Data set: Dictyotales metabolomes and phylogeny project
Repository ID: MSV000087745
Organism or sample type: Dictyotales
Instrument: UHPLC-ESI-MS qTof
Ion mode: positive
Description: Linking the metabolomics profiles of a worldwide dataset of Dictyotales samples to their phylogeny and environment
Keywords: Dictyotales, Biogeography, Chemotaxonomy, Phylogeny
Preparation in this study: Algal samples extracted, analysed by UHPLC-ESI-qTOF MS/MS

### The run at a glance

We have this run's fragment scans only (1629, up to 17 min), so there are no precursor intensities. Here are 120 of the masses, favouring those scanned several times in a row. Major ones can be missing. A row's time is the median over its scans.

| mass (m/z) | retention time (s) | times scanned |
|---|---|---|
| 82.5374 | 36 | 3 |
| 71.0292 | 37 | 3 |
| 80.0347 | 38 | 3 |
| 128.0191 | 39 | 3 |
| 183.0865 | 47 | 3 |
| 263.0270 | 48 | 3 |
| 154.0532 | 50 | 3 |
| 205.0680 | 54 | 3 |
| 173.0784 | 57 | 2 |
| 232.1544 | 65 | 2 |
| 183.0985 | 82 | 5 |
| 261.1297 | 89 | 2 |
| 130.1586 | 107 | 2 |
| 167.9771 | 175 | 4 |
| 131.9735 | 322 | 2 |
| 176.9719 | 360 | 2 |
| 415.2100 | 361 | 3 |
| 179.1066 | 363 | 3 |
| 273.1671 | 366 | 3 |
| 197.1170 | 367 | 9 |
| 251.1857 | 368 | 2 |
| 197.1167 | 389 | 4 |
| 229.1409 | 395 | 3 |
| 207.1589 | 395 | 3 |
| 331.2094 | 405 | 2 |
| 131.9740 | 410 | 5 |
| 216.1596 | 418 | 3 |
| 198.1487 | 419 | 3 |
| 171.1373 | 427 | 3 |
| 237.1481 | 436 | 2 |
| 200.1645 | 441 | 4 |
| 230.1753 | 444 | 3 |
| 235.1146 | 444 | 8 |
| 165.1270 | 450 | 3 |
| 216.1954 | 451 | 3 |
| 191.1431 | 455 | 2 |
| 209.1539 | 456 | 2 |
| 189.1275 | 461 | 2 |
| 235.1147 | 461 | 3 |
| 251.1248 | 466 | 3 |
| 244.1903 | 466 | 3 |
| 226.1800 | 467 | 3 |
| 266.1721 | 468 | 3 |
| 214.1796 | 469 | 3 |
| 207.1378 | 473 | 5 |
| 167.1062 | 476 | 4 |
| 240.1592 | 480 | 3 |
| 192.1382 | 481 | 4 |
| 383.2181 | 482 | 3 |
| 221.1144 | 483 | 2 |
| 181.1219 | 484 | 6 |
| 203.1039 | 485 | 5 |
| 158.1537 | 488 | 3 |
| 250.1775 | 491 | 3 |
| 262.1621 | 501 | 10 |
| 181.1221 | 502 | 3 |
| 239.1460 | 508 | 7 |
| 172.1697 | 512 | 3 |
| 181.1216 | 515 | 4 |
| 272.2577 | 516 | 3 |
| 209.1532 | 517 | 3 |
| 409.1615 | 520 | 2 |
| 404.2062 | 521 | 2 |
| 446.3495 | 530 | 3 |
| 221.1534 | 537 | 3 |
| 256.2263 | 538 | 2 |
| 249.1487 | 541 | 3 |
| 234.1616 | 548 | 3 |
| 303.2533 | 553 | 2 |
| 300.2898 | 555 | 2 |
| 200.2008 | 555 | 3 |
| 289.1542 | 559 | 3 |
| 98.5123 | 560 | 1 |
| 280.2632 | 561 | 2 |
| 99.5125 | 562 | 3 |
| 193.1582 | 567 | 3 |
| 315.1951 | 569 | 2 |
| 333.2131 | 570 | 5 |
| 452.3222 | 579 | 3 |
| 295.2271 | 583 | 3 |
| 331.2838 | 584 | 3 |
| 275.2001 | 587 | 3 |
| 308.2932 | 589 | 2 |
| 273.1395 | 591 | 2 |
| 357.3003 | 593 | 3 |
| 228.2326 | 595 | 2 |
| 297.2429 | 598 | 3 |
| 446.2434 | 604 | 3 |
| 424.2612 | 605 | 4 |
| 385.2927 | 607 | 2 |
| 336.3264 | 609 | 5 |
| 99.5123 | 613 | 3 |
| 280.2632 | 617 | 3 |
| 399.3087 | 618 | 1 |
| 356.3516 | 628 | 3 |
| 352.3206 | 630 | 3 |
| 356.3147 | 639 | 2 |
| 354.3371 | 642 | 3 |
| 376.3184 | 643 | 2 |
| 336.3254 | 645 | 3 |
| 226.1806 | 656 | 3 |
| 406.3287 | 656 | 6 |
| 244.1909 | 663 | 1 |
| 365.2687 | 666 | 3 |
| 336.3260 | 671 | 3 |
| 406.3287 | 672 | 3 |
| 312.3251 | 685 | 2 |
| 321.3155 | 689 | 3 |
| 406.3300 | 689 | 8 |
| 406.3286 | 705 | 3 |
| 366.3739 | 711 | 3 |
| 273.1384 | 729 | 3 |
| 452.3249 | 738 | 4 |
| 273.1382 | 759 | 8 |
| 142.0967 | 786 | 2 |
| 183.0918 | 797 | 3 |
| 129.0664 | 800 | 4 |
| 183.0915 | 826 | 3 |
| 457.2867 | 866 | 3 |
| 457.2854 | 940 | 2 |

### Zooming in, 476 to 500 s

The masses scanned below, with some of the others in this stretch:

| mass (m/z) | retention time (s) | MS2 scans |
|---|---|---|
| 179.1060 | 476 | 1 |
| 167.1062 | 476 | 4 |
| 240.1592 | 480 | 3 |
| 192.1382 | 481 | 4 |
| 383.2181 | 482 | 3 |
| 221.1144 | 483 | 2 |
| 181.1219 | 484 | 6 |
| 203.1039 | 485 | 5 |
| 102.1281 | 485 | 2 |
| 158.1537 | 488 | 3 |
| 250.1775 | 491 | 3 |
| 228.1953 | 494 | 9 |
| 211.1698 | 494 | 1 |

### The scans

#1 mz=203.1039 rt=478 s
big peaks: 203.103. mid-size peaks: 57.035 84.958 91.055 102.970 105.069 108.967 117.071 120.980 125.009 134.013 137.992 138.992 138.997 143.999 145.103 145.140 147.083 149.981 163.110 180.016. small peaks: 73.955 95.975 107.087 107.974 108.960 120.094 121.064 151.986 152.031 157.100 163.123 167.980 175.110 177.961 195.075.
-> Composition C11H16NaO2+; not identified further. This ion alone may not settle the call.

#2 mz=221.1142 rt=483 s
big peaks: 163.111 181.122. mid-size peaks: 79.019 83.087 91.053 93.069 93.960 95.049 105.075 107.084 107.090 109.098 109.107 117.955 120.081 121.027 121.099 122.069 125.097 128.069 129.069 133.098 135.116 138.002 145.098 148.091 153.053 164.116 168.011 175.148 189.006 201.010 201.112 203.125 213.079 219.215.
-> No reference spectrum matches. Formula: undetermined. Low-mass fragments fit 135.116 C10H15+, 125.097 C8H13O+, 93.069 C7H9+.

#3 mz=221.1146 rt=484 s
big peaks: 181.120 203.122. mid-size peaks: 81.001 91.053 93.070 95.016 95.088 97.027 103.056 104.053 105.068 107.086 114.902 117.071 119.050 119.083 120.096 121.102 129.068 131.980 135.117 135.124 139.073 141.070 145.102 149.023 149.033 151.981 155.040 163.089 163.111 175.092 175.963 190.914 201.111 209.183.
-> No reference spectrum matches. Formula: undetermined. Low-mass fragments fit 135.117 C10H15+, 107.086 C8H11+, 93.070 C7H9+, 91.053 C7H7+. Possible markers: 91.053 (benzyl or tropylium).

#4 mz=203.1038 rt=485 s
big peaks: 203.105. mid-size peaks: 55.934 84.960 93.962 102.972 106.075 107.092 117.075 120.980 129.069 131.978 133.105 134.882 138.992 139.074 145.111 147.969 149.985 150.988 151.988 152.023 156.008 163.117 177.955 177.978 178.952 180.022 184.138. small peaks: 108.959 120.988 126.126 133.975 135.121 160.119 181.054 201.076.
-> Composition C11H16NaO2+; not identified further. This ion alone may not settle the call. Some main peaks are unassigned, so the spectrum may be mixed.

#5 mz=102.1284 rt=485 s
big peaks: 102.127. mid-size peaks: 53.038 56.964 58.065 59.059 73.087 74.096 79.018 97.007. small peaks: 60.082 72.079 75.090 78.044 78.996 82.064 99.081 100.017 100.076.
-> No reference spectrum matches. Formula: undetermined. Losses from the precursor: C3H6 to 60.082. Low-mass fragments fit 74.096 C4H12N+, 58.065 C3H8N+.

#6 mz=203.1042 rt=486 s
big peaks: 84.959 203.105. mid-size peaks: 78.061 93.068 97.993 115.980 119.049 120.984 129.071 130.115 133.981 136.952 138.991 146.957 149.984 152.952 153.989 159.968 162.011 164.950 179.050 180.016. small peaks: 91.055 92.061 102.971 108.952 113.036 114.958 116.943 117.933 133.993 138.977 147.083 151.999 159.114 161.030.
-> Tentative composition C11H16NaO2+. This ion alone may not settle the call. Some main peaks are unassigned, so the spectrum may be mixed.

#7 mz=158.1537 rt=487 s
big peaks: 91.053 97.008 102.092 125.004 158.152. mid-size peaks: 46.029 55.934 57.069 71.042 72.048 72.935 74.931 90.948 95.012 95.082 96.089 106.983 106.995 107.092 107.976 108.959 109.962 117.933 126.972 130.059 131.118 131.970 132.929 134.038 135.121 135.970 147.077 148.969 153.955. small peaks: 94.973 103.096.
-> Composition C9H20NO+; not identified further. Some main peaks are unassigned, so the spectrum may be mixed.

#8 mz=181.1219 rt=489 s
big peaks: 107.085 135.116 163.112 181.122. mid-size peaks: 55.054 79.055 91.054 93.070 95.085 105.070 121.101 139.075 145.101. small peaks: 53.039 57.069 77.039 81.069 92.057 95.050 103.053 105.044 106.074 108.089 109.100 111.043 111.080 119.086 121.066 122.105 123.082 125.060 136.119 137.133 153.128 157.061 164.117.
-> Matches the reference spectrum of Dihydroactinidiolide. Formula C11H16O2, ion [M+H]+, structure CC1(C)CCCC2(C)OC(=O)C=C12. Belongs to Organoheterocyclic compounds / Benzofurans.
Fragment ions: 53.039 C4H5+ | 55.054 C4H7+ | 57.069 C4H9+ | 77.039 C6H5+ | 79.055 C6H7+ | 81.069 C6H9+ | 91.054 C7H7+ loss of C4H10O2 | 93.070 C7H9+ loss of C4H8O2 | 95.050 C6H7O+ loss of C5H10O | 95.085 C7H11+ loss of C4H6O2 | 105.070 C8H9+ loss of C3H8O2 | 107.085 C8H11+ loss of C3H6O2 | 119.086 C9H11+ loss of C2H6O2 | 121.066 C8H9O+ loss of C3H8O | 121.101 C9H13+ loss of C2H4O2 | 125.060 C7H9O2+ loss of C4H8 | 135.116 C10H15+ loss of CH2O2 | 137.133 C10H17+ loss of CO2 | 139.075 C8H11O2+ loss of C3H6 | 145.101 C11H13+ loss of 2 H2O | 153.128 C10H17O+ loss of CO | 163.112 C11H15O+ loss of H2O | 181.122 C11H17O2+ (precursor)

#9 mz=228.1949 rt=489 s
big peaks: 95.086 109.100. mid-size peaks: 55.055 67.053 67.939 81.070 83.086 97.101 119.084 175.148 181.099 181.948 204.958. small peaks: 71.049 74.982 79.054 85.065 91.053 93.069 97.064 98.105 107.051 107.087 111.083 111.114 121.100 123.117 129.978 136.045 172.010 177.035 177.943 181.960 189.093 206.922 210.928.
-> Composition C13H26NO2+; not identified further.
Fragment ions: 55.055 C4H7+ | 67.053 C5H7+ | 71.049 C4H7O+ | 79.054 C6H7+ | 81.070 C6H9+ | 83.086 C6H11+ | 85.065 C5H9O+ | 93.069 C7H9+ | 95.086 C7H11+ | 97.064 C6H9O+ | 97.101 C7H13+ | 109.100 C8H13+ | 121.100 C9H13+ | 123.117 C9H15+ | 175.148 C13H19+ loss of 2 H2O + NH3

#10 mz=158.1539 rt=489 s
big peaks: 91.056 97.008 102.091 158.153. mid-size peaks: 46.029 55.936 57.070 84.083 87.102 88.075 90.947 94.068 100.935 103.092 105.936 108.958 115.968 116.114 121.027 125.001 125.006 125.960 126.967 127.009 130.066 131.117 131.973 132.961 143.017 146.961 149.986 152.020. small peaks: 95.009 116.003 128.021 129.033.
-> Tentative composition C9H20NO+. Some main peaks are unassigned, so the spectrum may be mixed.

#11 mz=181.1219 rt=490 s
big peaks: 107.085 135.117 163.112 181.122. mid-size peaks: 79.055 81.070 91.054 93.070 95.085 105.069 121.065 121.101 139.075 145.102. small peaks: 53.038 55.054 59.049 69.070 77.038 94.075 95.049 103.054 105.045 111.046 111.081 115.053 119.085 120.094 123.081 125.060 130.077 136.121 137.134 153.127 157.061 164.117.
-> [M+H]+ of Dihydroactinidiolide (C11H16O2); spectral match. C1CC(C)(C)C2=CC(=O)OC2(C)C1. (Organoheterocyclic compounds > Benzofurans).
Fragment ions: 53.038 C4H5+ | 55.054 C4H7+ | 59.049 C3H7O+ | 69.070 C5H9+ | 77.038 C6H5+ | 79.055 C6H7+ | 81.070 C6H9+ | 91.054 C7H7+ loss of C4H10O2 | 93.070 C7H9+ loss of C4H8O2 | 95.049 C6H7O+ loss of C5H10O | 95.085 C7H11+ loss of C4H6O2 | 103.054 C8H7+ | 105.069 C8H9+ loss of C3H8O2 | 107.085 C8H11+ loss of C3H6O2 | 119.085 C9H11+ loss of C2H6O2 | 121.065 C8H9O+ loss of C3H8O | 121.101 C9H13+ loss of C2H4O2 | 123.081 C8H11O+ loss of C3H6O | 125.060 C7H9O2+ loss of C4H8 | 135.117 C10H15+ loss of CH2O2 | 139.075 C8H11O2+ loss of C3H6 | 145.102 C11H13+ loss of 2 H2O | 153.127 C10H17O+ loss of CO | 163.112 C11H15O+ loss of H2O | 181.122 C11H17O2+ (precursor)

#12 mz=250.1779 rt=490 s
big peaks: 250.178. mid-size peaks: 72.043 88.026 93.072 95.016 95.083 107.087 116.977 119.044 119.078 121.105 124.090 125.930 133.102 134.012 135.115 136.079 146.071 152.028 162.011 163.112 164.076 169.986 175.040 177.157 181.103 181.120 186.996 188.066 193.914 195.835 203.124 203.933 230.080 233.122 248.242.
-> Composition C13H25NNaO2+; not identified further. This ion alone may not settle the call. Some main peaks are unassigned, so the spectrum may be mixed.

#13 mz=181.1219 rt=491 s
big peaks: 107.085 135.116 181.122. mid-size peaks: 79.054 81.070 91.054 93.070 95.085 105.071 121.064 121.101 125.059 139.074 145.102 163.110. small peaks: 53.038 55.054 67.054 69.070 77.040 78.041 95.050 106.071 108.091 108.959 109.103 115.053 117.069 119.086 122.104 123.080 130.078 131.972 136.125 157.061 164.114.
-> Likely formula C11H16O2 ([M+H]+, ion C11H17O2+).
Fragment ions: 53.038 C4H5+ | 55.054 C4H7+ | 67.054 C5H7+ | 69.070 C5H9+ | 79.054 C6H7+ | 81.070 C6H9+ | 91.054 C7H7+ loss of C4H10O2 | 93.070 C7H9+ loss of C4H8O2 | 95.050 C6H7O+ loss of C5H10O | 95.085 C7H11+ loss of C4H6O2 | 107.085 C8H11+ loss of C3H6O2 | 115.053 C9H7+ | 117.069 C9H9+ | 119.086 C9H11+ loss of C2H6O2 | 121.101 C9H13+ loss of C2H4O2 | 123.080 C8H11O+ loss of C3H6O | 125.059 C7H9O2+ loss of C4H8 | 135.116 C10H15+ loss of CH2O2 | 139.074 C8H11O2+ loss of C3H6 | 145.102 C11H13+ loss of 2 H2O | 181.122 C11H17O2+ (precursor)
Chance of each structure for C11H16O2 [M+H]+: Dihydroactinidiolide, CC1(C)CCCC2(C)OC(=O)C=C12: 0.14 | none of these: 0.86

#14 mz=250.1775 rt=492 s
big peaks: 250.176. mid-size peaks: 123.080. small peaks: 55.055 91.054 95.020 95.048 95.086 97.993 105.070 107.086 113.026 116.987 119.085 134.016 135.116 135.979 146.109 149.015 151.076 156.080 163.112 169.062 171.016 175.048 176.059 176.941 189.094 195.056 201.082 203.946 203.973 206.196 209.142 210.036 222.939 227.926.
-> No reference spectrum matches. Formula: undetermined. Low-mass fragments fit 95.086 C7H11+, 55.055 C4H7+.

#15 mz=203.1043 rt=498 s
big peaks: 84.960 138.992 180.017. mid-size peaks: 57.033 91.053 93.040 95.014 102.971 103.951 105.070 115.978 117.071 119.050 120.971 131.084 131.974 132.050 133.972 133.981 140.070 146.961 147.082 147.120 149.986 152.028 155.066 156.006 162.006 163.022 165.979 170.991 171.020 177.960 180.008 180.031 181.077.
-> Elutes with scan 8, and together they fit one molecule, C11H16O2, as [M+H]+ there and [M+Na]+ here. That would make the ion C11H16NaO2+.

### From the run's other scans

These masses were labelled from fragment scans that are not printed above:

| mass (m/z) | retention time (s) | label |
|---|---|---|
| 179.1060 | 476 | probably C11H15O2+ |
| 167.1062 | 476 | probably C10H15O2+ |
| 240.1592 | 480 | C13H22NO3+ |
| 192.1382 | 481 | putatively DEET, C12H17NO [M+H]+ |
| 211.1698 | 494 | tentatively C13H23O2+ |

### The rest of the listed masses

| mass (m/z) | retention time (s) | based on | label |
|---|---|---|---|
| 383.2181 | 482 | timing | probably [2M+Na]+ of the molecule that gives 181.1219 (putatively Dihydroactinidiolide) |
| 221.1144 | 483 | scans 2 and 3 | unknown |
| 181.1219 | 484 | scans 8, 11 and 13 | putatively Dihydroactinidiolide, C11H16O2 [M+H]+ |
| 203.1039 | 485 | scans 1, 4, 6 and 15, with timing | probably [M+Na]+ of the molecule that gives 181.1219 (putatively Dihydroactinidiolide) |
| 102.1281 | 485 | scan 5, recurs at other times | unknown (perhaps background, or a peak's tail) |
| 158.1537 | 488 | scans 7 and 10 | probably C9H20NO+ (the spectrum may be mixed) |
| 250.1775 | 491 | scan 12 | probably C13H25NNaO2+ (the spectrum may be mixed) |
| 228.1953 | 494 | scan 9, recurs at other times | C13H26NO2+ (perhaps background, or a peak's tail) |

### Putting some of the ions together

- At 484 s, 3 masses probably come from one molecule, putatively Dihydroactinidiolide (C11H16O2): 181.1219 [M+H]+, 203.1039 [M+Na]+ and 383.2181 [2M+Na]+.